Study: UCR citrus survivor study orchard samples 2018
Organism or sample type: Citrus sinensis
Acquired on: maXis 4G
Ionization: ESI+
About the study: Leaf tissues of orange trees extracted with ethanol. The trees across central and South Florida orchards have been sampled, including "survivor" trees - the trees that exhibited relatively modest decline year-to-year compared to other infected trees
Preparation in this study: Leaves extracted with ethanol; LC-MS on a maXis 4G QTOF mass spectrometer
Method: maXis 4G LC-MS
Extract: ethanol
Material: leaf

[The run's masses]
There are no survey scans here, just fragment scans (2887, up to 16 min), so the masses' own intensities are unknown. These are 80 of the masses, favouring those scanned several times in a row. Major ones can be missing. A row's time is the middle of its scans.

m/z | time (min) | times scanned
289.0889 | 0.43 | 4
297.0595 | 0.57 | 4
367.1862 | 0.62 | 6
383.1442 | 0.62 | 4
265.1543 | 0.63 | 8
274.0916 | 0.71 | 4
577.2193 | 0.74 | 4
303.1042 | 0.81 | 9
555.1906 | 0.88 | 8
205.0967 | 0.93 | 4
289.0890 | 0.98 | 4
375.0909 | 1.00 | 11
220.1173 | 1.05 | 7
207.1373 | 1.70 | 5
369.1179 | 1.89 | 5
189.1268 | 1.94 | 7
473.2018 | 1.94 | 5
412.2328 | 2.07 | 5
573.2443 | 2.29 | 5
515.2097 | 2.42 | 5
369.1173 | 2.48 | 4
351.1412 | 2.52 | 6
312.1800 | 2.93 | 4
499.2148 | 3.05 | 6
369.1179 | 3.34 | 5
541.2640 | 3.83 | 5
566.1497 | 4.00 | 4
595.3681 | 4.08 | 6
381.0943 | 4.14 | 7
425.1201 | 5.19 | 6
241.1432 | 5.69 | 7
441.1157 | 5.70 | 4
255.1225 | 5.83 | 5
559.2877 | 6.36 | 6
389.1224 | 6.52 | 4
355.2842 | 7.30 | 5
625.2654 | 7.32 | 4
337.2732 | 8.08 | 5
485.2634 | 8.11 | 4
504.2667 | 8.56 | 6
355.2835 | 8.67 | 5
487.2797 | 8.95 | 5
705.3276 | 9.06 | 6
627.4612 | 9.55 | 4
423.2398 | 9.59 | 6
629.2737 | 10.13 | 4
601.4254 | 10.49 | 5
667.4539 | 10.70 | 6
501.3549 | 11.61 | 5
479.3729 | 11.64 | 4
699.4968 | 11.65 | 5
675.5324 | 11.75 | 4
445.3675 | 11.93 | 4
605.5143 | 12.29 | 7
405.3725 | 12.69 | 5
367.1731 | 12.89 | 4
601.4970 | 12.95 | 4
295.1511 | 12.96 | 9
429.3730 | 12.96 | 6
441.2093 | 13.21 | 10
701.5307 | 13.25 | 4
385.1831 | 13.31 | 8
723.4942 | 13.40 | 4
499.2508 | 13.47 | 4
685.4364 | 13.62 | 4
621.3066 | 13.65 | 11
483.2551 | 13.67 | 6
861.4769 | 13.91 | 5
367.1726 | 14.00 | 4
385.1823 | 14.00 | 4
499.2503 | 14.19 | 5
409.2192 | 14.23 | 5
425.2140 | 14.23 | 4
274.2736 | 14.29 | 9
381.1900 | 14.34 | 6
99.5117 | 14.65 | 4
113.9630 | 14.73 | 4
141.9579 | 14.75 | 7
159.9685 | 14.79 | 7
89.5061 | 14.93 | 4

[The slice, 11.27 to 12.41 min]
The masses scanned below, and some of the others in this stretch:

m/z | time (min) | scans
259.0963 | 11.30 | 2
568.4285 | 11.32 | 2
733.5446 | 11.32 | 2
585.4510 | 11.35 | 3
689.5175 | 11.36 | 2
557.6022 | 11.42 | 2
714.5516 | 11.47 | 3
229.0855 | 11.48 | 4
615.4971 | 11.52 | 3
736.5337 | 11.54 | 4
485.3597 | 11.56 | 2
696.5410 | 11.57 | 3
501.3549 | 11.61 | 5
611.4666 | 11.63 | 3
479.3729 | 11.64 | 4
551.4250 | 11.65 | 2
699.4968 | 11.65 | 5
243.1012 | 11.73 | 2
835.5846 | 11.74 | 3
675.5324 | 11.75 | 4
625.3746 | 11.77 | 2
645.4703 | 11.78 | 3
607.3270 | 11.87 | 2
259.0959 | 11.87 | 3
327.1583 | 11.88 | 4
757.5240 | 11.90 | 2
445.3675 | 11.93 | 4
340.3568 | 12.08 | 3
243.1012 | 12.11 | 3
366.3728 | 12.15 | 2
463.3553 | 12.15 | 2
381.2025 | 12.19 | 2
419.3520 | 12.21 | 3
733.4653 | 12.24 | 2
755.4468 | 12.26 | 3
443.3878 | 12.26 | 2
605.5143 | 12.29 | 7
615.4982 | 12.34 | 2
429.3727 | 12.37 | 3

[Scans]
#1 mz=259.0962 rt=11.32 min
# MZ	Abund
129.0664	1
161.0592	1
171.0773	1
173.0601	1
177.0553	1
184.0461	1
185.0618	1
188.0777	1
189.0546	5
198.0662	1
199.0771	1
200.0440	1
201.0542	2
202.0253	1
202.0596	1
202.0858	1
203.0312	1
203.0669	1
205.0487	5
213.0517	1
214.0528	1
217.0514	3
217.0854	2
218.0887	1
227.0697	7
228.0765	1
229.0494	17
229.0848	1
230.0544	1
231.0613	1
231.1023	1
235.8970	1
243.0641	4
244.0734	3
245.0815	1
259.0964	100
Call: Fragments: 229.0494 C13H9O4+, 227.0697 C14H11O3+, 205.0487 C11H9O4+, 189.0546 C11H9O3+. Ion formula C15H15O4+; adduct and structure open. (p = 1.00) Class: Coumarins and derivatives.

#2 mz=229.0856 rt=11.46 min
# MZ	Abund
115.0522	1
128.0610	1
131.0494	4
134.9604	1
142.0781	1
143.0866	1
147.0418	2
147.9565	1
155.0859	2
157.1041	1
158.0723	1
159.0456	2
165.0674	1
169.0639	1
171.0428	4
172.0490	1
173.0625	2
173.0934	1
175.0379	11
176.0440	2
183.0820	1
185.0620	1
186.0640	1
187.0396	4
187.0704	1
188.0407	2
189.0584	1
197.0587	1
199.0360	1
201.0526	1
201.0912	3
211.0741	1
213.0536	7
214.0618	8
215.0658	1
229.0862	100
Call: Peaks explained: 213.0536 C13H9O3+, 175.0379 C10H7O3+, 171.0428 C11H7O2+, 131.0494 C9H7O+. Ion formula C14H13O3+; adduct and structure open. (p = 1.00)

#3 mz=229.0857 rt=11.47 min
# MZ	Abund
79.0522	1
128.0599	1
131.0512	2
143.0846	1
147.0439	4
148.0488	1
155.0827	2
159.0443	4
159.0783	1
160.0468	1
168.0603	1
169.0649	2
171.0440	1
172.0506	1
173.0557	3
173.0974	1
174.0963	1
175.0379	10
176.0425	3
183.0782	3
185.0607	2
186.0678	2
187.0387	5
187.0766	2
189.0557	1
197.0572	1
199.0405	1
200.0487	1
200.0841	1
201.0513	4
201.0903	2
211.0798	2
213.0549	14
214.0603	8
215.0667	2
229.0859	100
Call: Fragment formulas: 213.0549 C13H9O3+, 175.0379 C10H7O3+. Ion C14H13O3+, likely [M+H]+ of C14H12O3; structure open. (p = 0.95).
Chance of each structure for C14H12O3 [M+H]+: Seselin, CC1(C)C=Cc2c(ccc3ccc(=O)oc23)O1 0.19; Xanthyletin, CC1(C)C=Cc2cc3ccc(=O)oc3cc2O1 0.11; none of these 0.70

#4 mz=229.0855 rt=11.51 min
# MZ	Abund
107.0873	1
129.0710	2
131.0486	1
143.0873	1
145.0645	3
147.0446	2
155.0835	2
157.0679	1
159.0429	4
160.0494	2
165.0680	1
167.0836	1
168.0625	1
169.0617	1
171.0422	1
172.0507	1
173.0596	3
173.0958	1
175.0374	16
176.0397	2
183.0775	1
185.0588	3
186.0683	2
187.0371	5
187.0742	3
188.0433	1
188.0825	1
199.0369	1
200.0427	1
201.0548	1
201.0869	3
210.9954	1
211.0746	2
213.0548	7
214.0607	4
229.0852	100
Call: Ion formula C14H13O3+; adduct and structure open. (p = 1.00)

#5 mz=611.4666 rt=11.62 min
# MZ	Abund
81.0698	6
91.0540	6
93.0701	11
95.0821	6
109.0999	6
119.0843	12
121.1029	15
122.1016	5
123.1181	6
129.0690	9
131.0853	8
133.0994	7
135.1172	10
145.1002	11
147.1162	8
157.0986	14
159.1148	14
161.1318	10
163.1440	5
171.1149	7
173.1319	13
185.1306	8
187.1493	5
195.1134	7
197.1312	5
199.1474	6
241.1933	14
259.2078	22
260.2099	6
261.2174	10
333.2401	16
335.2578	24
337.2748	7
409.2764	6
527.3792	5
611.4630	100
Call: Ion formula C39H63O5+; adduct and structure open. (p = 0.99)

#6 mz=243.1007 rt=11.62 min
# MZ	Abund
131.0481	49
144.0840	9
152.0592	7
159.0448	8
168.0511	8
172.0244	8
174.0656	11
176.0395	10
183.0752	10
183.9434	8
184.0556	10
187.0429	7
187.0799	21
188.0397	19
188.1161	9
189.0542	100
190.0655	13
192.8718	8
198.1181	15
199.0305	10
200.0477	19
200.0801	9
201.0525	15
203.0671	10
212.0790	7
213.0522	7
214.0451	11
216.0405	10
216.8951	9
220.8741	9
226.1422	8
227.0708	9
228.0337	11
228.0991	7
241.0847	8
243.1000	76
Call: Ion formula C15H15O3+; adduct and structure open. (p = 0.99) Class: Coumarins and derivatives.

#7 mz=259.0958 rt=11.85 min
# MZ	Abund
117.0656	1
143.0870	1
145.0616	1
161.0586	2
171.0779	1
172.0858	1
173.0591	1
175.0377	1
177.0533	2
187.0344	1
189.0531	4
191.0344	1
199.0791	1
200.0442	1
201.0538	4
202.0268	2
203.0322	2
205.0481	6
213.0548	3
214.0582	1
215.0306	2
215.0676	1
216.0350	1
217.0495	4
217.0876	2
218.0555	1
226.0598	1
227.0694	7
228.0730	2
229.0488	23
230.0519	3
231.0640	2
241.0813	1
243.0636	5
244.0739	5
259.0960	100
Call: Fragments: 243.0636 C14H11O4+, 229.0488 C13H9O4+, 227.0694 C14H11O3+, 205.0481 C11H9O4+. Ion formula C15H15O4+; adduct and structure open. (p = 1.00) Class: Coumarins and derivatives.

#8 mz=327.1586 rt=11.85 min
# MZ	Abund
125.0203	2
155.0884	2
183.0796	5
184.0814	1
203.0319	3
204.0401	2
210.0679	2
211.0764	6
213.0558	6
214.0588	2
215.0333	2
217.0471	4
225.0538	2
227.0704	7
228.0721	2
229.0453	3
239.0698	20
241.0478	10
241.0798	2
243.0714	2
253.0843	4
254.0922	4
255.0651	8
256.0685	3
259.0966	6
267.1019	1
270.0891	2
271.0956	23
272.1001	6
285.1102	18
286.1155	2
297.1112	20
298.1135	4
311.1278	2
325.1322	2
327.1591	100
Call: Assigned product ions: 271.0956 C16H15O4+, 239.0698 C15H11O3+. Ion formula C20H23O4+; adduct and structure open. (p = 1.00)

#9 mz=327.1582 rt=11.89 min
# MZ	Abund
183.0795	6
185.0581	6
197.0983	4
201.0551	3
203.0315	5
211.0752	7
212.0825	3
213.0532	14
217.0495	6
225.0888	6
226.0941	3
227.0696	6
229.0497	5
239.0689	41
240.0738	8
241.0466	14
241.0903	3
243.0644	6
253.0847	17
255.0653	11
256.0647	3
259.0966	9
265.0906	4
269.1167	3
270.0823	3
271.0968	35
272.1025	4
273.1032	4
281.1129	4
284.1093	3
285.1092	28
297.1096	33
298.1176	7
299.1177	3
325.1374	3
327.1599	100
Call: Ion C20H23O4+, likely [M+H]+ of C20H22O4; structure open. (p = 0.98).
Chance of each structure for C20H22O4 [M+H]+: Dentatin, C=CC(C)(C)c1c2c(c(OC)c3ccc(=O)oc13)C=CC(C)(C)O2 0.29; C=CC(C)(C)c1c(OC)c2c(c3ccc(=O)oc13)OC(C)(C)C=C2 0.17; none of these 0.54

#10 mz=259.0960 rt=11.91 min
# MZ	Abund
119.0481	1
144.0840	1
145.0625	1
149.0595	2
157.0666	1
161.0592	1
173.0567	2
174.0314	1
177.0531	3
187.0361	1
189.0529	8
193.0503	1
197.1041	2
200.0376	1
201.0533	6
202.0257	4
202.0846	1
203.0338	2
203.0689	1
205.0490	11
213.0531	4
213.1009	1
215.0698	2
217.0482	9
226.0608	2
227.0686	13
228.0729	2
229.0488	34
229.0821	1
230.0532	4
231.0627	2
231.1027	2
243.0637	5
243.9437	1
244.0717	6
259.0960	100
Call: Fragment formulas: 229.0488 C13H9O4+, 227.0686 C14H11O3+, 217.0482 C12H9O4+, 205.0490 C11H9O4+, 201.0533 C12H9O3+, 189.0529 C11H9O3+. Ion formula C15H15O4+; adduct and structure open. (p = 1.00) Class: Coumarins and derivatives.

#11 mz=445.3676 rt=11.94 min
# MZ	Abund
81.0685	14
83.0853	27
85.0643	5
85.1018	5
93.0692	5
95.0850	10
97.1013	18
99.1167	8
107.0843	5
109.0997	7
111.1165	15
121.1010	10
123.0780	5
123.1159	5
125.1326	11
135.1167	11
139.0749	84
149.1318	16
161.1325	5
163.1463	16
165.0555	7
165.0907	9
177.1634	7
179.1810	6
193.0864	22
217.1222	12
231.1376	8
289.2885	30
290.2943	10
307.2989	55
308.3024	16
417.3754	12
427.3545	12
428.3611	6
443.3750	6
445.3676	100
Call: Ion formula C29H49O3+; adduct and structure open. (p = 0.94)

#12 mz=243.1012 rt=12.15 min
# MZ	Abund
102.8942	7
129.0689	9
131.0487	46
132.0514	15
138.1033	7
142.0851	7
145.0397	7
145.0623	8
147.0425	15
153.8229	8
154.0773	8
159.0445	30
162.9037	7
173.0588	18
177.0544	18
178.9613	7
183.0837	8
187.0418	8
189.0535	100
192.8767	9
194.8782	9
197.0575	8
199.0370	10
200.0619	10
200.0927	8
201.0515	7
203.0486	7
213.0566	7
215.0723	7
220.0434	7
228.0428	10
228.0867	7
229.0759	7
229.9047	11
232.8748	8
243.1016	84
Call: Ion formula C15H15O3+; adduct and structure open. (p = 0.99) Class: Coumarins and derivatives.

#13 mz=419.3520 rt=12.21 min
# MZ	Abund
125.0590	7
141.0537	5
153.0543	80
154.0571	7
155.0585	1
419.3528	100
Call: Ion C27H47O3+, likely [M+H]+ of C27H46O3; structure open. (p = 0.91).
Chance of each structure for C27H46O3 [M+H]+: CCCCCCCCCCCCCCCCCCCCC1=CC(=O)C=C(OC)C1=O (in silico) 0.08; COc1c(O)cc(O)cc1CCC(C)CCCC(C)CCCC(C)CCC=C(C)C 0.04; none of these 0.88

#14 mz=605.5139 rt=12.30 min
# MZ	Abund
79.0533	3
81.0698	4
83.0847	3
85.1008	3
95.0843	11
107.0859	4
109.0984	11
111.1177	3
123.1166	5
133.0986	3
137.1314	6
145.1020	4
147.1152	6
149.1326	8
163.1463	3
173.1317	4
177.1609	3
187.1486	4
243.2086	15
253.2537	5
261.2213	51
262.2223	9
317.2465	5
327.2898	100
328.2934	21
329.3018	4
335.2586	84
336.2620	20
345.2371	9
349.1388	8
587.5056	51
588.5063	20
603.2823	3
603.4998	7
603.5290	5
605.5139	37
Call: Ion C38H69O5+, likely [M+H]+ of C38H68O5; structure open. (p = 0.98) Class: Glycerolipids.

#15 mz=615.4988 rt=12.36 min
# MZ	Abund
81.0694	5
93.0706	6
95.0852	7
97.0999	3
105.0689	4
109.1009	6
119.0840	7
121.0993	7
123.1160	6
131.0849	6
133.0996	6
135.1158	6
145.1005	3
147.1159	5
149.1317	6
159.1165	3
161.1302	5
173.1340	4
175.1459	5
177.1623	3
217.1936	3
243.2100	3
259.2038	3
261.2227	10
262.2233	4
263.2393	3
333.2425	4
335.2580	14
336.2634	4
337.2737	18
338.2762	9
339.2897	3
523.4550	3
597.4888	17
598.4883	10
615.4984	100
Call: Tentative composition C39H67O5+.

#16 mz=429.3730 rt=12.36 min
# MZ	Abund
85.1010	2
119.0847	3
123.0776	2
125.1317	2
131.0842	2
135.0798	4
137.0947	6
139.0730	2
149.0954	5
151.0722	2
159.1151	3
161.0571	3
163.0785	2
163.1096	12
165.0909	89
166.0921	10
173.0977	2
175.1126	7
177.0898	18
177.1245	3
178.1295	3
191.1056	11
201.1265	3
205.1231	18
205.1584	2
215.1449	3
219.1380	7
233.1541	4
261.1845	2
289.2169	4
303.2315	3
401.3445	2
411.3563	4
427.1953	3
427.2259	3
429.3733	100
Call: Ion formula C29H49O2+; adduct and structure open. (p = 0.99). Class: Prenol lipids.
Chance of each structure: Cc1c(C)c2c(c(C)c1O)C=CC(C)(CCCC(C)CCCC(C)CCCC(C)C)O2 as [M+H]+ 0.12; Tocopherylquinone, CC1=C(C)C(=O)C(CCC(C)(O)CCCC(C)CCCC(C)CCCC(C)C)=C(C)C1=O as [M+H-H2O]+ 0.09; Cc1c(C)c2c(c(C)c1O)CCC(C)(CCCC(C)CCCC(C)CCCC(C)(C)O)O2 as [M+H-H2O]+ 0.04; 13-hydroxy-alpha-tocopherol, Cc1c(C)c2c(c(C)c1O)CCC(C)(CCCC(C)CCCC(C)CCCC(C)CO)O2 as [M+H-H2O]+ 0.03; none of these 0.72

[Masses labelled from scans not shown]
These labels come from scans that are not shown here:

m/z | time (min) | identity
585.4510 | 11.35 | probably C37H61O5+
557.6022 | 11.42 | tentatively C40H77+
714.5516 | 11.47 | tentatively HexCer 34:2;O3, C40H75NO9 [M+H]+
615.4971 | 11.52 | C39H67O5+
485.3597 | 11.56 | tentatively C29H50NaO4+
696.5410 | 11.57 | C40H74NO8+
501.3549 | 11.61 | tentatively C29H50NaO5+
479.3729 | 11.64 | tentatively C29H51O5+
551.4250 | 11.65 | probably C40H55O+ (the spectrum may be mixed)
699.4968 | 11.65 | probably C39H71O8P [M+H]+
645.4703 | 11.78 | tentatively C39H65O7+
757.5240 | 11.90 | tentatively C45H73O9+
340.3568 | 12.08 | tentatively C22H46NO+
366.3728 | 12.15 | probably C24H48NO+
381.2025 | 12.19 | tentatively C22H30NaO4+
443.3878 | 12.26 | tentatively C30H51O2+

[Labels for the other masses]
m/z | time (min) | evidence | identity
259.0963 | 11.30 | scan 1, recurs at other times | C15H15O4+ (perhaps background, or a peak's tail)
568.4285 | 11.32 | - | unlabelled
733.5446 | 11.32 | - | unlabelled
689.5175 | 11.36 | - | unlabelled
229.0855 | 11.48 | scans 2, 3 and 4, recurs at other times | probably C14H12O3 [M+H]+ (perhaps background, or a peak's tail)
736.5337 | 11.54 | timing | probably [M+Na]+ of the molecule that gives 714.5516 (tentatively HexCer 34:2;O3)
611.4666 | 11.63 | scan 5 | C39H63O5+
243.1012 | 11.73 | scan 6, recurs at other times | C15H15O3+ (perhaps background, or a peak's tail)
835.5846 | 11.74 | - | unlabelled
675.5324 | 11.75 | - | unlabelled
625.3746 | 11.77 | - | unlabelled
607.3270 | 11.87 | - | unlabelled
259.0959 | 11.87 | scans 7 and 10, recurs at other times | C15H15O4+ (perhaps background, or a peak's tail)
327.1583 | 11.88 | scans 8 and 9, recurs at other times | probably C20H22O4 [M+H]+ (perhaps background, or a peak's tail)
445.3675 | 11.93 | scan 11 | C29H49O3+
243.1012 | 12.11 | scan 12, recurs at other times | C15H15O3+ (perhaps background, or a peak's tail)
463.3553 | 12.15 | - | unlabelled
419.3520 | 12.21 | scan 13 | probably C27H46O3 [M+H]+
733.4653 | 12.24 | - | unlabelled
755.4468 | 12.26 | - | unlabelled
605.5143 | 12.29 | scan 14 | probably C38H68O5 [M+H]+
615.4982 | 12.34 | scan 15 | tentatively C39H67O5+
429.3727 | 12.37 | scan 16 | C29H49O2+

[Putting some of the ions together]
- At 11.47 min, 2 masses probably come from one molecule, tentatively HexCer 34:2;O3 (C40H75NO9): 714.5516 [M+H]+ and 736.5337 [M+Na]+.